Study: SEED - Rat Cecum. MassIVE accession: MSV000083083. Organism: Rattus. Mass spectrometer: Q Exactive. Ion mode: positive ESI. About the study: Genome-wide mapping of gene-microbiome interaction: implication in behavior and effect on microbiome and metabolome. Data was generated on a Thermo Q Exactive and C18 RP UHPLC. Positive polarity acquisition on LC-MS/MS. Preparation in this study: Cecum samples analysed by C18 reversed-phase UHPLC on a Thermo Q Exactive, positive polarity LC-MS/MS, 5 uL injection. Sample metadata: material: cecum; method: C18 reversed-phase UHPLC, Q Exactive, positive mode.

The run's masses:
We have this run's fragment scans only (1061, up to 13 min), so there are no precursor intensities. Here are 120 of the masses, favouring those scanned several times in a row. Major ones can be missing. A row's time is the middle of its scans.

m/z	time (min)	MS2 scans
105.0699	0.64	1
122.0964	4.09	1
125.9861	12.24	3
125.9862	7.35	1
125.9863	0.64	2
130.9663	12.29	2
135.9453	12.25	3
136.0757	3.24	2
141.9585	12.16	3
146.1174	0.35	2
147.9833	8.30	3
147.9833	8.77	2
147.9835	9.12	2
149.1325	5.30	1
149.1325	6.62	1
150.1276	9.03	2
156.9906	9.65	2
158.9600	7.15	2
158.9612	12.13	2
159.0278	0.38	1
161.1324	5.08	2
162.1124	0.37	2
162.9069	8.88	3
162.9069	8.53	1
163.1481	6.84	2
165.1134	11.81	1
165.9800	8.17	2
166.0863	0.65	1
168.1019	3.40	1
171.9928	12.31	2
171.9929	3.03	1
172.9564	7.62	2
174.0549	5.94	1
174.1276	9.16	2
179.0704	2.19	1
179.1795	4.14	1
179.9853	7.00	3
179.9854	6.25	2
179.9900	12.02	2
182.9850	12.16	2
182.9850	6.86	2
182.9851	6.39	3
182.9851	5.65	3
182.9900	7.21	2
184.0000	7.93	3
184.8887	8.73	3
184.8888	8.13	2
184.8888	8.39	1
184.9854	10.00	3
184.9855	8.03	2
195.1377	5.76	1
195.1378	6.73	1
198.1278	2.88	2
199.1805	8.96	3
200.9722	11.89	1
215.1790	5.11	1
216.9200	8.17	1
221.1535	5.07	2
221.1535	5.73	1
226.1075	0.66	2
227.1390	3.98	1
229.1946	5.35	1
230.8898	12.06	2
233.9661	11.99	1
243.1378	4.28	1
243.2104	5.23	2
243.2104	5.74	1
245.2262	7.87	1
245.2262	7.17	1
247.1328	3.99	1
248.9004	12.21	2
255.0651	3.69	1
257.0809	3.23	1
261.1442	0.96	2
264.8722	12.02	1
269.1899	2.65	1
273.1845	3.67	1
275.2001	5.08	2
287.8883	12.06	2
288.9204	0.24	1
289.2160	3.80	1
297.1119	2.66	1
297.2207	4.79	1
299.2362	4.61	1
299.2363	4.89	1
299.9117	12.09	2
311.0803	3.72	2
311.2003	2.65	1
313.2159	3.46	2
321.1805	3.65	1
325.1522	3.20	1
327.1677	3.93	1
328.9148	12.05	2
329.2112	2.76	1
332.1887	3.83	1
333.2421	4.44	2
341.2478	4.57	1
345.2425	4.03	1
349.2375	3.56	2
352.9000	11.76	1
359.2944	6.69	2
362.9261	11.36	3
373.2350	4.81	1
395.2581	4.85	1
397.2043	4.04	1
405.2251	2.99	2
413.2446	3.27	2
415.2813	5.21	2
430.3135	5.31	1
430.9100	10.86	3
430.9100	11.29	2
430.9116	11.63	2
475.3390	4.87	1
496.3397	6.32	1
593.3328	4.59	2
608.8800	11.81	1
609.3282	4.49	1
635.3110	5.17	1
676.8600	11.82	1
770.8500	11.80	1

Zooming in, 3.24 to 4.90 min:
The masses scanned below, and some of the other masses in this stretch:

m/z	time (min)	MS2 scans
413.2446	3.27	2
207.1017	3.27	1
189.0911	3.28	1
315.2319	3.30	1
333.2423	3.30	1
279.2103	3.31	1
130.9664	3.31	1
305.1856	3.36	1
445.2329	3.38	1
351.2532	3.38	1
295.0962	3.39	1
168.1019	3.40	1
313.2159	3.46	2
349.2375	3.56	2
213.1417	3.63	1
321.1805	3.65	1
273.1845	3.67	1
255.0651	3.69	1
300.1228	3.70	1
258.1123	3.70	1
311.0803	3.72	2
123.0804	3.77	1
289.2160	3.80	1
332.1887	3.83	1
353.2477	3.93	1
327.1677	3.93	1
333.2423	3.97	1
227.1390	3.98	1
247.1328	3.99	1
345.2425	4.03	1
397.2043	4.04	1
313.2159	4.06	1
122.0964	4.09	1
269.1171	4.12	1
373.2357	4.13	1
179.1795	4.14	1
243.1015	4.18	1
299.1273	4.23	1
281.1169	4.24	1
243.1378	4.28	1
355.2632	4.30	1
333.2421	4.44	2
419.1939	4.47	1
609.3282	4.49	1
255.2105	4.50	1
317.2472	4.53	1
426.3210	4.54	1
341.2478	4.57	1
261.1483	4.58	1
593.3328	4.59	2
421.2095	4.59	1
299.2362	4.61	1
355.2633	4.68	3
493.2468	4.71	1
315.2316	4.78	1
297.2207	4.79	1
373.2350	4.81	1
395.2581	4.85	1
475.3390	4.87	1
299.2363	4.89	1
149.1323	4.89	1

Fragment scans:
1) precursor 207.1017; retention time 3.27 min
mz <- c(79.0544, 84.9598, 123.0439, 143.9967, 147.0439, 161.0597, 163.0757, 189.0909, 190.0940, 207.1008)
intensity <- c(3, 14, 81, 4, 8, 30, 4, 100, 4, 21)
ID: Composition C12H15O3+; not identified further. Confidence 1.00.
Assigned peaks: 123.0439 C7H7O2+ (loss of C5H8O); 147.0439 C9H7O2+ (loss of C3H8O); 161.0597 C10H9O2+ (loss of C2H6O); 189.0909 C12H13O2+ (loss of H2O); 207.1008 C12H15O3+ precursor

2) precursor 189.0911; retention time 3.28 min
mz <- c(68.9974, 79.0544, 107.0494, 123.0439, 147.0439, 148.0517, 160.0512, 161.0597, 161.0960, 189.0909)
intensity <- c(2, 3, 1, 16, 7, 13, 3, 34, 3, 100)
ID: Composition C12H13O2+; not identified further. Confidence 0.99.
Assigned peaks: 68.9974 C3HO2+; 79.0544 C6H7+; 107.0494 C7H7O+ (loss of C5H6O); 123.0439 C7H7O2+ (loss of C5H6); 147.0439 C9H7O2+ (loss of C3H6); 148.0517 C9H8O2+•; 161.0597 C10H9O2+ (loss of C2H4); 161.0960 C11H13O+ (loss of CO); 189.0909 C12H13O2+ precursor

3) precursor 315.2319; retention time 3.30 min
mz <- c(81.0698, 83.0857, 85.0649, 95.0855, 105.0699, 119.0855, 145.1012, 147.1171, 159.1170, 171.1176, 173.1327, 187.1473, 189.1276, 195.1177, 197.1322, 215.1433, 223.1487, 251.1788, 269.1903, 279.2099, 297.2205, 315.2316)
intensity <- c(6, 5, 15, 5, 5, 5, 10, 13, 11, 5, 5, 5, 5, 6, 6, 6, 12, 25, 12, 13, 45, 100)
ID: Composition C21H31O2+; not identified further. Confidence 1.00. Likely class: Steroids and steroid derivatives.
Assigned peaks: 81.0698 C6H9+; 83.0857 C6H11+; 85.0649 C5H9O+; 95.0855 C7H11+; 105.0699 C8H9+; 119.0855 C9H11+; 145.1012 C11H13+; 147.1171 C11H15+; 159.1170 C12H15+; 171.1176 C13H15+; 173.1327 C13H17+; 187.1473 C14H19+; 189.1276 C13H17O+; 197.1322 C15H17+; 215.1433 C15H19O+; 251.1788 C19H23+; 269.1903 C19H25O+ (loss of C2H6O); 279.2099 C21H27+ (loss of 2 H2O); 297.2205 C21H29O+ (loss of H2O); 315.2316 C21H31O2+ precursor

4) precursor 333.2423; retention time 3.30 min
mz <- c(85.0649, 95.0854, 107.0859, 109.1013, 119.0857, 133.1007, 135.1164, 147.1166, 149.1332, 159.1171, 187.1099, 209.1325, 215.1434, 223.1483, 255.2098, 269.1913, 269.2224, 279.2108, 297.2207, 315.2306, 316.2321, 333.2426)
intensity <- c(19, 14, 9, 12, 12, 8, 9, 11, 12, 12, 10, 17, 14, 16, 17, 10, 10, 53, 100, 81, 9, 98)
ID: C21H32O3, [M+H]+: Alfaxalone or an isomer (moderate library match). CC(=O)C1CCC2C3CCC4CC(O)CCC4(C)C3C(=O)CC12C. Compound class: Steroids and steroid derivatives.
Assigned peaks: 85.0649 C5H9O+; 95.0854 C7H11+; 107.0859 C8H11+; 109.1013 C8H13+; 119.0857 C9H11+; 133.1007 C10H13+; 135.1164 C10H15+; 147.1166 C11H15+; 149.1332 C11H17+; 159.1171 C12H15+; 215.1434 C15H19O+; 255.2098 C19H27+ (loss of C2H6O3); 279.2108 C21H27+ (loss of 3 H2O); 297.2207 C21H29O+ (loss of 2 H2O); 315.2306 C21H31O2+ (loss of H2O); 333.2426 C21H33O3+ precursor

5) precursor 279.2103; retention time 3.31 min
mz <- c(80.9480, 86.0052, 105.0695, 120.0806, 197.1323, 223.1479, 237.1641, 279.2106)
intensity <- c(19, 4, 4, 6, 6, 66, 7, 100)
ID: Composition C21H27+; not identified further. This ion alone may not settle the call. Confidence 0.94.
Assigned peaks: 105.0695 C8H9+; 197.1323 C15H17+ (loss of C6H10); 223.1479 C17H19+ (loss of C4H8); 237.1641 C18H21+ (loss of C3H6); 279.2106 C21H27+ precursor

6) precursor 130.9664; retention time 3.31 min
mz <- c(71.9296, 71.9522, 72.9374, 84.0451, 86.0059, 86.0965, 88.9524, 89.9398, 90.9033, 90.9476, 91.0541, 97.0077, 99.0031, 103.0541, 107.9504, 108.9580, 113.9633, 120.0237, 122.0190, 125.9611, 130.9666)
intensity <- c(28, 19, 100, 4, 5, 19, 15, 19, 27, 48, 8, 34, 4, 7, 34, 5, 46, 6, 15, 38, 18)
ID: Reads as inorganic or metal-containing ion. Confidence 0.80.

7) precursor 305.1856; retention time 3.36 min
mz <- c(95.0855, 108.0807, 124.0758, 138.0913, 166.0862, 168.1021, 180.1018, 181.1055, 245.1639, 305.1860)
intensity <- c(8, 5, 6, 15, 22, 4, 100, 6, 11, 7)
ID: Composition C17H25N2O3+; not identified further. Confidence 0.98.
Assigned peaks: 95.0855 C7H11+; 108.0807 C7H10N+; 124.0758 C7H10NO+; 138.0913 C8H12NO+; 166.0862 C9H12NO2+; 180.1018 C10H14NO2+; 245.1639 C15H21N2O+ (loss of C2H4O2); 305.1860 C17H25N2O3+ precursor

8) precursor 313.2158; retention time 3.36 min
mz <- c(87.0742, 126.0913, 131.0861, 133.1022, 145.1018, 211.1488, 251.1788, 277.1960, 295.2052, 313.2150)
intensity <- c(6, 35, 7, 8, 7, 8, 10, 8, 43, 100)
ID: Tentatively dydrogesterone, CC(=O)C1CCC2C3C=CC4=CC(=O)CCC4(C)C3CCC12C (C21H28O2, [M+H]+). Confidence 0.55.
Structure candidates, most likely first: dydrogesterone, CC(=O)C1CCC2C3C=CC4=CC(=O)CCC4(C)C3CCC12C as [M+H]+: 0.55; 6beta-hydroxyprogesterone, CC(=O)C1CCC2C3CC(O)C4=CC(=O)CCC4(C)C3CCC12C as [M+H-H2O]+: 0.10; CC12CCC3C4CCC(=O)C=C4CCC3C1CCC21C=CCO1 as [M+H]+: 0.07; C=CC1=C2C=C(O)CCC2(C)C2CCC3(C)C(=O)CCC3C2C1 as [M+H]+: 0.03; not listed: 0.25
Assigned peaks: 131.0861 C10H11+; 145.1018 C11H13+; 211.1488 C16H19+; 251.1788 C19H23+ (loss of C2H6O2); 277.1960 C21H25+ (loss of 2 H2O); 295.2052 C21H27O+ (loss of H2O); 313.2150 C21H29O2+ precursor

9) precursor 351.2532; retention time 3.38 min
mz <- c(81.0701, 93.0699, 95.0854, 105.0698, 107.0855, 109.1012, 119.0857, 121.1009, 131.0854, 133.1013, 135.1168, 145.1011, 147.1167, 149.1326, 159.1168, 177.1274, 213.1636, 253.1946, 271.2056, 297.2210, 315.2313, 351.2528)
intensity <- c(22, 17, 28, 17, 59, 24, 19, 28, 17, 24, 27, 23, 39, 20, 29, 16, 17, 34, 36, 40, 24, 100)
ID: C21H35O4+; most likely C21H34O4 as [M+H]+. No structure assigned. Confidence 0.93. Likely class: Steroids and steroid derivatives.
Structure candidates for C21H34O4 [M+H]+, most likely first: 3alpha,20alpha,21-Trihydroxy-5beta-pregnane-11-one, CC12CC(=O)C3C(CCC4CC(O)CCC43C)C1CCC2C(O)CO: 0.30; Pregnanetriolone, CC(O)C1(O)CCC2C3CCC4CC(O)CCC4(C)C3C(=O)CC21C: 0.07; not listed: 0.63
Assigned peaks: 81.0701 C6H9+; 93.0699 C7H9+; 95.0854 C7H11+; 105.0698 C8H9+; 107.0855 C8H11+; 109.1012 C8H13+; 119.0857 C9H11+; 121.1009 C9H13+; 131.0854 C10H11+; 133.1013 C10H13+; 135.1168 C10H15+; 145.1011 C11H13+; 147.1167 C11H15+; 149.1326 C11H17+; 159.1168 C12H15+; 177.1274 C12H17O+; 253.1946 C19H25+; 271.2056 C19H27O+; 297.2210 C21H29O+ (loss of 3 H2O); 315.2313 C21H31O2+ (loss of 2 H2O); 351.2528 C21H35O4+ precursor

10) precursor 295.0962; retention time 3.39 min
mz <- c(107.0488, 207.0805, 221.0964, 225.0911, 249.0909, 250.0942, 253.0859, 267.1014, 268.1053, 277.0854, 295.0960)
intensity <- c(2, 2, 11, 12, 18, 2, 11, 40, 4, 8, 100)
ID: Composition C18H15O4+; not identified further. Confidence 1.00.
Assigned peaks: 107.0488 C7H7O+; 221.0964 C16H13O+ (loss of C2H2O3); 225.0911 C15H13O2+ (loss of C3H2O2); 249.0909 C17H13O2+ (loss of CH2O2); 253.0859 C16H13O3+ (loss of C2H2O); 267.1014 C17H15O3+ (loss of CO); 277.0854 C18H13O3+ (loss of H2O); 295.0960 C18H15O4+ precursor

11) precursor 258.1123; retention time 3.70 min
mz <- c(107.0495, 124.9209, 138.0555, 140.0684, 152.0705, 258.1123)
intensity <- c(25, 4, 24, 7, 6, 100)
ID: C15H16NO3+; most likely C15H15NO3 as [M+H]+. No structure assigned. Confidence 0.75.
Structure candidates for C15H15NO3 [M+H]+, most likely first: methyl 4-[(4-hydroxyphenyl)methylamino]benzoate, COC(=O)c1ccc(NCc2ccc(O)cc2)cc1: 0.33; 2-(4-hydroxyphenyl)-N-[(2-hydroxyphenyl)methyl]acetamide, O=C(Cc1ccc(O)cc1)NCc1ccccc1O: 0.08; not listed: 0.59
Assigned peaks: 107.0495 C7H7O+; 138.0555 C7H8NO2+; 152.0705 C8H10NO2+; 258.1123 C15H16NO3+ precursor

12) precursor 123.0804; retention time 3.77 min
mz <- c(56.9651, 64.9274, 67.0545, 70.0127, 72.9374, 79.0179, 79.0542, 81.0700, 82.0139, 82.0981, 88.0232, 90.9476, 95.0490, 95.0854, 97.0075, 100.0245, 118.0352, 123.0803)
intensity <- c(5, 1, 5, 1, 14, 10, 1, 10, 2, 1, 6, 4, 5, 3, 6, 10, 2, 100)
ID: C8H11O+; most likely C8H10O as [M+H]+. No structure assigned.

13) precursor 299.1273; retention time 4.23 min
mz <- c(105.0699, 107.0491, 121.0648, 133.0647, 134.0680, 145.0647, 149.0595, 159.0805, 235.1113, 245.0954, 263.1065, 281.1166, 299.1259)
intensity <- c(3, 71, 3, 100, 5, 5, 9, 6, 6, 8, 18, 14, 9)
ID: [M+H]+, C18H18O4, C1(=O)OCC(Cc2cccc(O)c2)C1Cc1cccc(O)c1, Enterolactone [level 2]. Compound class: Lignans, neolignans and related compounds > Furanoid lignans.
Assigned peaks: 105.0699 C8H9+; 107.0491 C7H7O+ (piece *Cc1cccc(O)c1); 121.0648 C8H9O+; 133.0647 C9H9O+; 145.0647 C10H9O+; 149.0595 C9H9O2+; 159.0805 C11H11O+; 235.1113 C17H15O+ (loss of CH2O2 + H2O); 245.0954 C18H13O+ (loss of 3 H2O); 263.1065 C18H15O2+ (loss of 2 H2O); 281.1166 C18H17O3+ (loss of H2O); 299.1259 C18H19O4+ precursor

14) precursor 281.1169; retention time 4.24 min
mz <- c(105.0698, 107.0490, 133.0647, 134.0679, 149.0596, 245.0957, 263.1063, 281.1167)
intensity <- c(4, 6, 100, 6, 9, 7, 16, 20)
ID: Appears at about the same time as scan 13, and together they fit one molecule, C18H18O4, as [M+H]+ there and [M+H-H2O]+ here. That would make the ion C18H17O3+.
Assigned peaks: 107.0490 C7H7O+; 133.0647 C9H9O+; 149.0596 C9H9O2+; 245.0957 C18H13O+ (loss of 2 H2O); 263.1063 C18H15O2+ (loss of H2O); 281.1167 C18H17O3+ precursor

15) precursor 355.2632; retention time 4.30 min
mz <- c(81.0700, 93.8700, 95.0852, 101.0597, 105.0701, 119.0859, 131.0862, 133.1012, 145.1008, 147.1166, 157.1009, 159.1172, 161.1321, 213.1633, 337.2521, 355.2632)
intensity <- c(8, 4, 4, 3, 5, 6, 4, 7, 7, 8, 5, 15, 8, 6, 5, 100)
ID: Composition C24H35O2+; not identified further. Confidence 1.00. Likely class: Steroids and steroid derivatives.
Assigned peaks: 81.0700 C6H9+; 95.0852 C7H11+; 101.0597 C5H9O2+; 105.0701 C8H9+; 119.0859 C9H11+; 131.0862 C10H11+; 133.1012 C10H13+; 145.1008 C11H13+; 147.1166 C11H15+; 157.1009 C12H13+; 159.1172 C12H15+; 161.1321 C12H17+; 213.1633 C16H21+; 337.2521 C24H33O+ (loss of H2O); 355.2632 C24H35O2+ precursor

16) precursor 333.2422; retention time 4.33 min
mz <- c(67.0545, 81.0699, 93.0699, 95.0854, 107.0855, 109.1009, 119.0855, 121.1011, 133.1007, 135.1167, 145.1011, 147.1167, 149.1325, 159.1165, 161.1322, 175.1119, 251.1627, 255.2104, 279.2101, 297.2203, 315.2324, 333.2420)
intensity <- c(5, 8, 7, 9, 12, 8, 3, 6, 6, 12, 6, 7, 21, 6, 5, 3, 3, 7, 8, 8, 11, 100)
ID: Composition C21H33O3+; not identified further. Confidence 1.00.
Assigned peaks: 67.0545 C5H7+; 81.0699 C6H9+; 93.0699 C7H9+; 95.0854 C7H11+; 107.0855 C8H11+; 109.1009 C8H13+; 119.0855 C9H11+; 121.1011 C9H13+; 133.1007 C10H13+; 135.1167 C10H15+; 145.1011 C11H13+; 147.1167 C11H15+; 149.1325 C11H17+; 159.1165 C12H15+; 161.1322 C12H17+; 175.1119 C12H15O+; 255.2104 C19H27+ (loss of C2H6O3); 279.2101 C21H27+ (loss of 3 H2O); 297.2203 C21H29O+ (loss of 2 H2O); 315.2324 C21H31O2+ (loss of H2O); 333.2420 C21H33O3+ precursor

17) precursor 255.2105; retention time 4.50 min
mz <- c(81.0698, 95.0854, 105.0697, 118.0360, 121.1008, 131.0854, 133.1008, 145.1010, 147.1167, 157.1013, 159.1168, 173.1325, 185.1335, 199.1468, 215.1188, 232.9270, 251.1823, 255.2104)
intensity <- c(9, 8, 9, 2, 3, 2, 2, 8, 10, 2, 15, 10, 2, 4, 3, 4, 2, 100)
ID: Composition C19H27+; not identified further. Confidence 1.00. Likely class: Steroids and steroid derivatives.
Assigned peaks: 81.0698 C6H9+; 95.0854 C7H11+; 105.0697 C8H9+; 121.1008 C9H13+; 131.0854 C10H11+; 133.1008 C10H13+; 145.1010 C11H13+; 147.1167 C11H15+; 157.1013 C12H13+ (loss of C7H14); 159.1168 C12H15+ (loss of C7H12); 173.1325 C13H17+ (loss of C6H10); 255.2104 C19H27+ precursor

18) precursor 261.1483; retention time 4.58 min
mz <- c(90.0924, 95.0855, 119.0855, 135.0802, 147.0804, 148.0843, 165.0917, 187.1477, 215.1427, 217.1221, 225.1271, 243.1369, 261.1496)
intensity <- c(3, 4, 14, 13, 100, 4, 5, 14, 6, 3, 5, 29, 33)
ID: Composition C16H21O3+; not identified further. Confidence 1.00.
Assigned peaks: 119.0855 C9H11+; 135.0802 C9H11O+; 147.0804 C10H11O+; 165.0917 C10H13O2+ (loss of C6H8O); 187.1477 C14H19+ (loss of C2H2O3); 215.1427 C15H19O+ (loss of CH2O2); 225.1271 C16H17O+ (loss of 2 H2O); 261.1496 C16H21O3+ precursor

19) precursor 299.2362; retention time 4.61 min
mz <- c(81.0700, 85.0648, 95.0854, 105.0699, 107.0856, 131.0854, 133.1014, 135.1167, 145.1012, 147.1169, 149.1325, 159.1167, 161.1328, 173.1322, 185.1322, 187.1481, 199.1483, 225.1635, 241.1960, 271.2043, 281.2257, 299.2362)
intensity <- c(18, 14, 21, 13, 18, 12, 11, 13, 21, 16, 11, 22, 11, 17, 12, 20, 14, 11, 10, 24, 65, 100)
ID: Composition C21H31O+; not identified further. Confidence 1.00. Likely class: Steroids and steroid derivatives.
Structure candidates, most likely first: 5beta-pregnan-3,20-dione, CC(=O)C1CCC2C3CCC4CC(=O)CCC4(C)C3CCC12C as [M+H-H2O]+: 0.36; CC1=CCC2=C3CCC4CC(=O)CCC4(C)C3CCC2(C)C1 as [M+H]+: 0.04; C=C=C1CCC2C3CC=C4CC(O)CCC4(C)C3CCC12C as [M+H]+: 0.04; not listed: 0.56
Assigned peaks: 81.0700 C6H9+; 85.0648 C5H9O+; 95.0854 C7H11+; 105.0699 C8H9+; 107.0856 C8H11+; 131.0854 C10H11+; 133.1014 C10H13+; 135.1167 C10H15+; 145.1012 C11H13+; 147.1169 C11H15+; 149.1325 C11H17+; 159.1167 C12H15+; 161.1328 C12H17+; 173.1322 C13H17+; 185.1322 C14H17+; 187.1481 C14H19+; 199.1483 C15H19+; 225.1635 C17H21+ (loss of C4H10O); 281.2257 C21H29+ (loss of H2O); 299.2362 C21H31O+ precursor

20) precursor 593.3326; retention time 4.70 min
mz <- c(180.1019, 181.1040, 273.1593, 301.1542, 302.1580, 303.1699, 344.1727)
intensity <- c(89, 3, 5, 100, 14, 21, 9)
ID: C33H45N4O6+; most likely C33H44N4O6 as [M+H]+. No structure assigned. Confidence 0.98. Likely class: Tetrapyrroles and derivatives.
Assigned peaks: 180.1019 C10H14NO2+; 273.1593 C16H21N2O2+; 301.1542 C17H21N2O3+; 303.1699 C17H23N2O3+

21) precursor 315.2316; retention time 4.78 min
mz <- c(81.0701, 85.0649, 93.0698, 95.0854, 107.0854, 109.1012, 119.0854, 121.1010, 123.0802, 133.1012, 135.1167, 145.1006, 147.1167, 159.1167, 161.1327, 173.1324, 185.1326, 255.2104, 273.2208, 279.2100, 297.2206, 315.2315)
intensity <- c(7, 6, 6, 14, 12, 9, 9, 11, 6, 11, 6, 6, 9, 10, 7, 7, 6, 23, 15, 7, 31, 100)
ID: Composition C21H31O2+; not identified further. Confidence 1.00. Likely class: Steroids and steroid derivatives.
Structure candidates, most likely first: 5beta-pregn-11-ene-3,20-dione, CC(=O)C1CCC2C3CCC4CC(=O)CCC4(C)C3C=CC12C as [M+H]+: 0.37; 5beta-dihydrodeoxycorticosterone, CC12CCC(=O)CC1CCC1C2CCC2(C)C(C(=O)CO)CCC12 as [M+H-H2O]+: 0.04; not listed: 0.59
Assigned peaks: 81.0701 C6H9+; 85.0649 C5H9O+; 93.0698 C7H9+; 95.0854 C7H11+; 107.0854 C8H11+; 109.1012 C8H13+; 119.0854 C9H11+; 121.1010 C9H13+; 123.0802 C8H11O+; 133.1012 C10H13+; 135.1167 C10H15+; 145.1006 C11H13+; 147.1167 C11H15+; 159.1167 C12H15+; 161.1327 C12H17+; 173.1324 C13H17+; 185.1326 C14H17+; 255.2104 C19H27+ (loss of C2H4O2); 273.2208 C19H29O+ (loss of C2H2O); 279.2100 C21H27+ (loss of 2 H2O); 297.2206 C21H29O+ (loss of H2O); 315.2315 C21H31O2+ precursor

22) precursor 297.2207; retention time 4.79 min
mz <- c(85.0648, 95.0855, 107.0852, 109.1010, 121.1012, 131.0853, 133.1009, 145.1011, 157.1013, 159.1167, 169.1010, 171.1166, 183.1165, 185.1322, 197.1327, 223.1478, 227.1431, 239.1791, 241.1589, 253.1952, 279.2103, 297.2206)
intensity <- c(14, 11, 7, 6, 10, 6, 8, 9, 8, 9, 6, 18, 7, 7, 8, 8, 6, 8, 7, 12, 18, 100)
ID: Composition C21H29O+; not identified further. Confidence 0.96. Likely class: Steroids and steroid derivatives.
Assigned peaks: 85.0648 C5H9O+; 95.0855 C7H11+; 107.0852 C8H11+; 109.1010 C8H13+; 121.1012 C9H13+; 131.0853 C10H11+; 133.1009 C10H13+; 145.1011 C11H13+; 157.1013 C12H13+; 159.1167 C12H15+; 169.1010 C13H13+; 171.1166 C13H15+; 183.1165 C14H15+; 185.1322 C14H17+; 197.1327 C15H17+; 223.1478 C17H19+ (loss of C4H10O); 227.1431 C16H19O+ (loss of C5H10); 239.1791 C18H23+ (loss of C3H6O); 241.1589 C17H21O+ (loss of C4H8); 253.1952 C19H25+ (loss of C2H4O); 279.2103 C21H27+ (loss of H2O); 297.2206 C21H29O+ precursor

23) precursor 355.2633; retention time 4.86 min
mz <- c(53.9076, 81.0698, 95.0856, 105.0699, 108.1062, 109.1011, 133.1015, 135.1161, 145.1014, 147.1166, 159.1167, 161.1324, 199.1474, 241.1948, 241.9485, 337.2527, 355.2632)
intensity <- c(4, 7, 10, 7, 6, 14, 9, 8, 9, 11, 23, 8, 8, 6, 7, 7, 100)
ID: Composition C24H35O2+; not identified further. Confidence 1.00. Likely class: Steroids and steroid derivatives.
Assigned peaks: 81.0698 C6H9+; 95.0856 C7H11+; 105.0699 C8H9+; 109.1011 C8H13+; 133.1015 C10H13+; 135.1161 C10H15+; 145.1014 C11H13+; 147.1166 C11H15+; 159.1167 C12H15+; 161.1324 C12H17+; 199.1474 C15H19+; 241.1948 C18H25+; 337.2527 C24H33O+ (loss of H2O); 355.2632 C24H35O2+ precursor

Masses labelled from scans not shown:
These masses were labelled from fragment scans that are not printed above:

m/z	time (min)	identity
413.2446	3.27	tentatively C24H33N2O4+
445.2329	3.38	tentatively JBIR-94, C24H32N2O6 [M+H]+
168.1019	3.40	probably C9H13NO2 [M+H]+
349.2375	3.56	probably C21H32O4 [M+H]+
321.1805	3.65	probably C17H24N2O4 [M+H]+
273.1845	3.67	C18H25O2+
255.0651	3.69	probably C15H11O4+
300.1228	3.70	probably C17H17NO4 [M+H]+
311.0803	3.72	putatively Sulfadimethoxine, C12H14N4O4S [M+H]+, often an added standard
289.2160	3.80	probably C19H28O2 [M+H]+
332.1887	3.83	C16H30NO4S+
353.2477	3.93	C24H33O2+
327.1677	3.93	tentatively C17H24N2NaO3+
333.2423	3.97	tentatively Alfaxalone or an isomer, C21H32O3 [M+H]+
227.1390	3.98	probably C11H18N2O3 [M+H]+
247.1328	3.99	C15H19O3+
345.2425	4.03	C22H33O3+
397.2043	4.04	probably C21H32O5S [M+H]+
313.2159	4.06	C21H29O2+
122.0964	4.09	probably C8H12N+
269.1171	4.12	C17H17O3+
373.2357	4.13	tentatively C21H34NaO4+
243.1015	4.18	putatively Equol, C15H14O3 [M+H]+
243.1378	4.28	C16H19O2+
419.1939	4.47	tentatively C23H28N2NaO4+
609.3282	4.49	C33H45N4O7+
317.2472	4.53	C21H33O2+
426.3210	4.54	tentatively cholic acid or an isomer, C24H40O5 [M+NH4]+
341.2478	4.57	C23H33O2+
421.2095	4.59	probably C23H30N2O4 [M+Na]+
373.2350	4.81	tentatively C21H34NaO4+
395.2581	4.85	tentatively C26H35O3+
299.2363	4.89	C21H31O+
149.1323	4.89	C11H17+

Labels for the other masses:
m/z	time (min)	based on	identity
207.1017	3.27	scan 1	C12H15O3+
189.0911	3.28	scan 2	C12H13O2+
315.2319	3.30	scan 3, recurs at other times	C21H31O2+ (perhaps background, or a peak's tail)
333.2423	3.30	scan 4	tentatively Alfaxalone or an isomer, C21H32O3 [M+H]+
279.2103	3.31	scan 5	probably C21H27+
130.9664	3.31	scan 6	probably an inorganic or metal-containing ion
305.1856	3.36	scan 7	C17H25N2O3+
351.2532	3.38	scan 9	probably C21H34O4 [M+H]+
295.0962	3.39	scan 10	C18H15O4+
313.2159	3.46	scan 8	tentatively dydrogesterone, C21H28O2 [M+H]+
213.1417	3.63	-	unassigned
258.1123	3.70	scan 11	probably C15H15NO3 [M+H]+
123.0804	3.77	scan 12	probably C8H10O [M+H]+
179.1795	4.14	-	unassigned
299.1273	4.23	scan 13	putatively Enterolactone, C18H18O4 [M+H]+
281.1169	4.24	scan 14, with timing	probably [M+H-H2O]+ of the molecule that gives 299.1273 (putatively Enterolactone)
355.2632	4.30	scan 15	C24H35O2+
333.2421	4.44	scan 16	C21H33O3+
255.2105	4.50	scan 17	C19H27+
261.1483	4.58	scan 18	C16H21O3+
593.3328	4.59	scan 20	probably C33H44N4O6 [M+H]+
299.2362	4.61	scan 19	C21H31O+
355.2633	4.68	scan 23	C24H35O2+
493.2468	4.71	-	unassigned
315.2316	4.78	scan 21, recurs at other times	C21H31O2+ (perhaps background, or a peak's tail)
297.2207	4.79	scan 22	C21H29O+
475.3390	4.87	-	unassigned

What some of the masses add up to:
- At 4.23 min, 2 masses probably come from one molecule, putatively Enterolactone (C18H18O4): 299.1273 [M+H]+ and 281.1169 [M+H-H2O]+.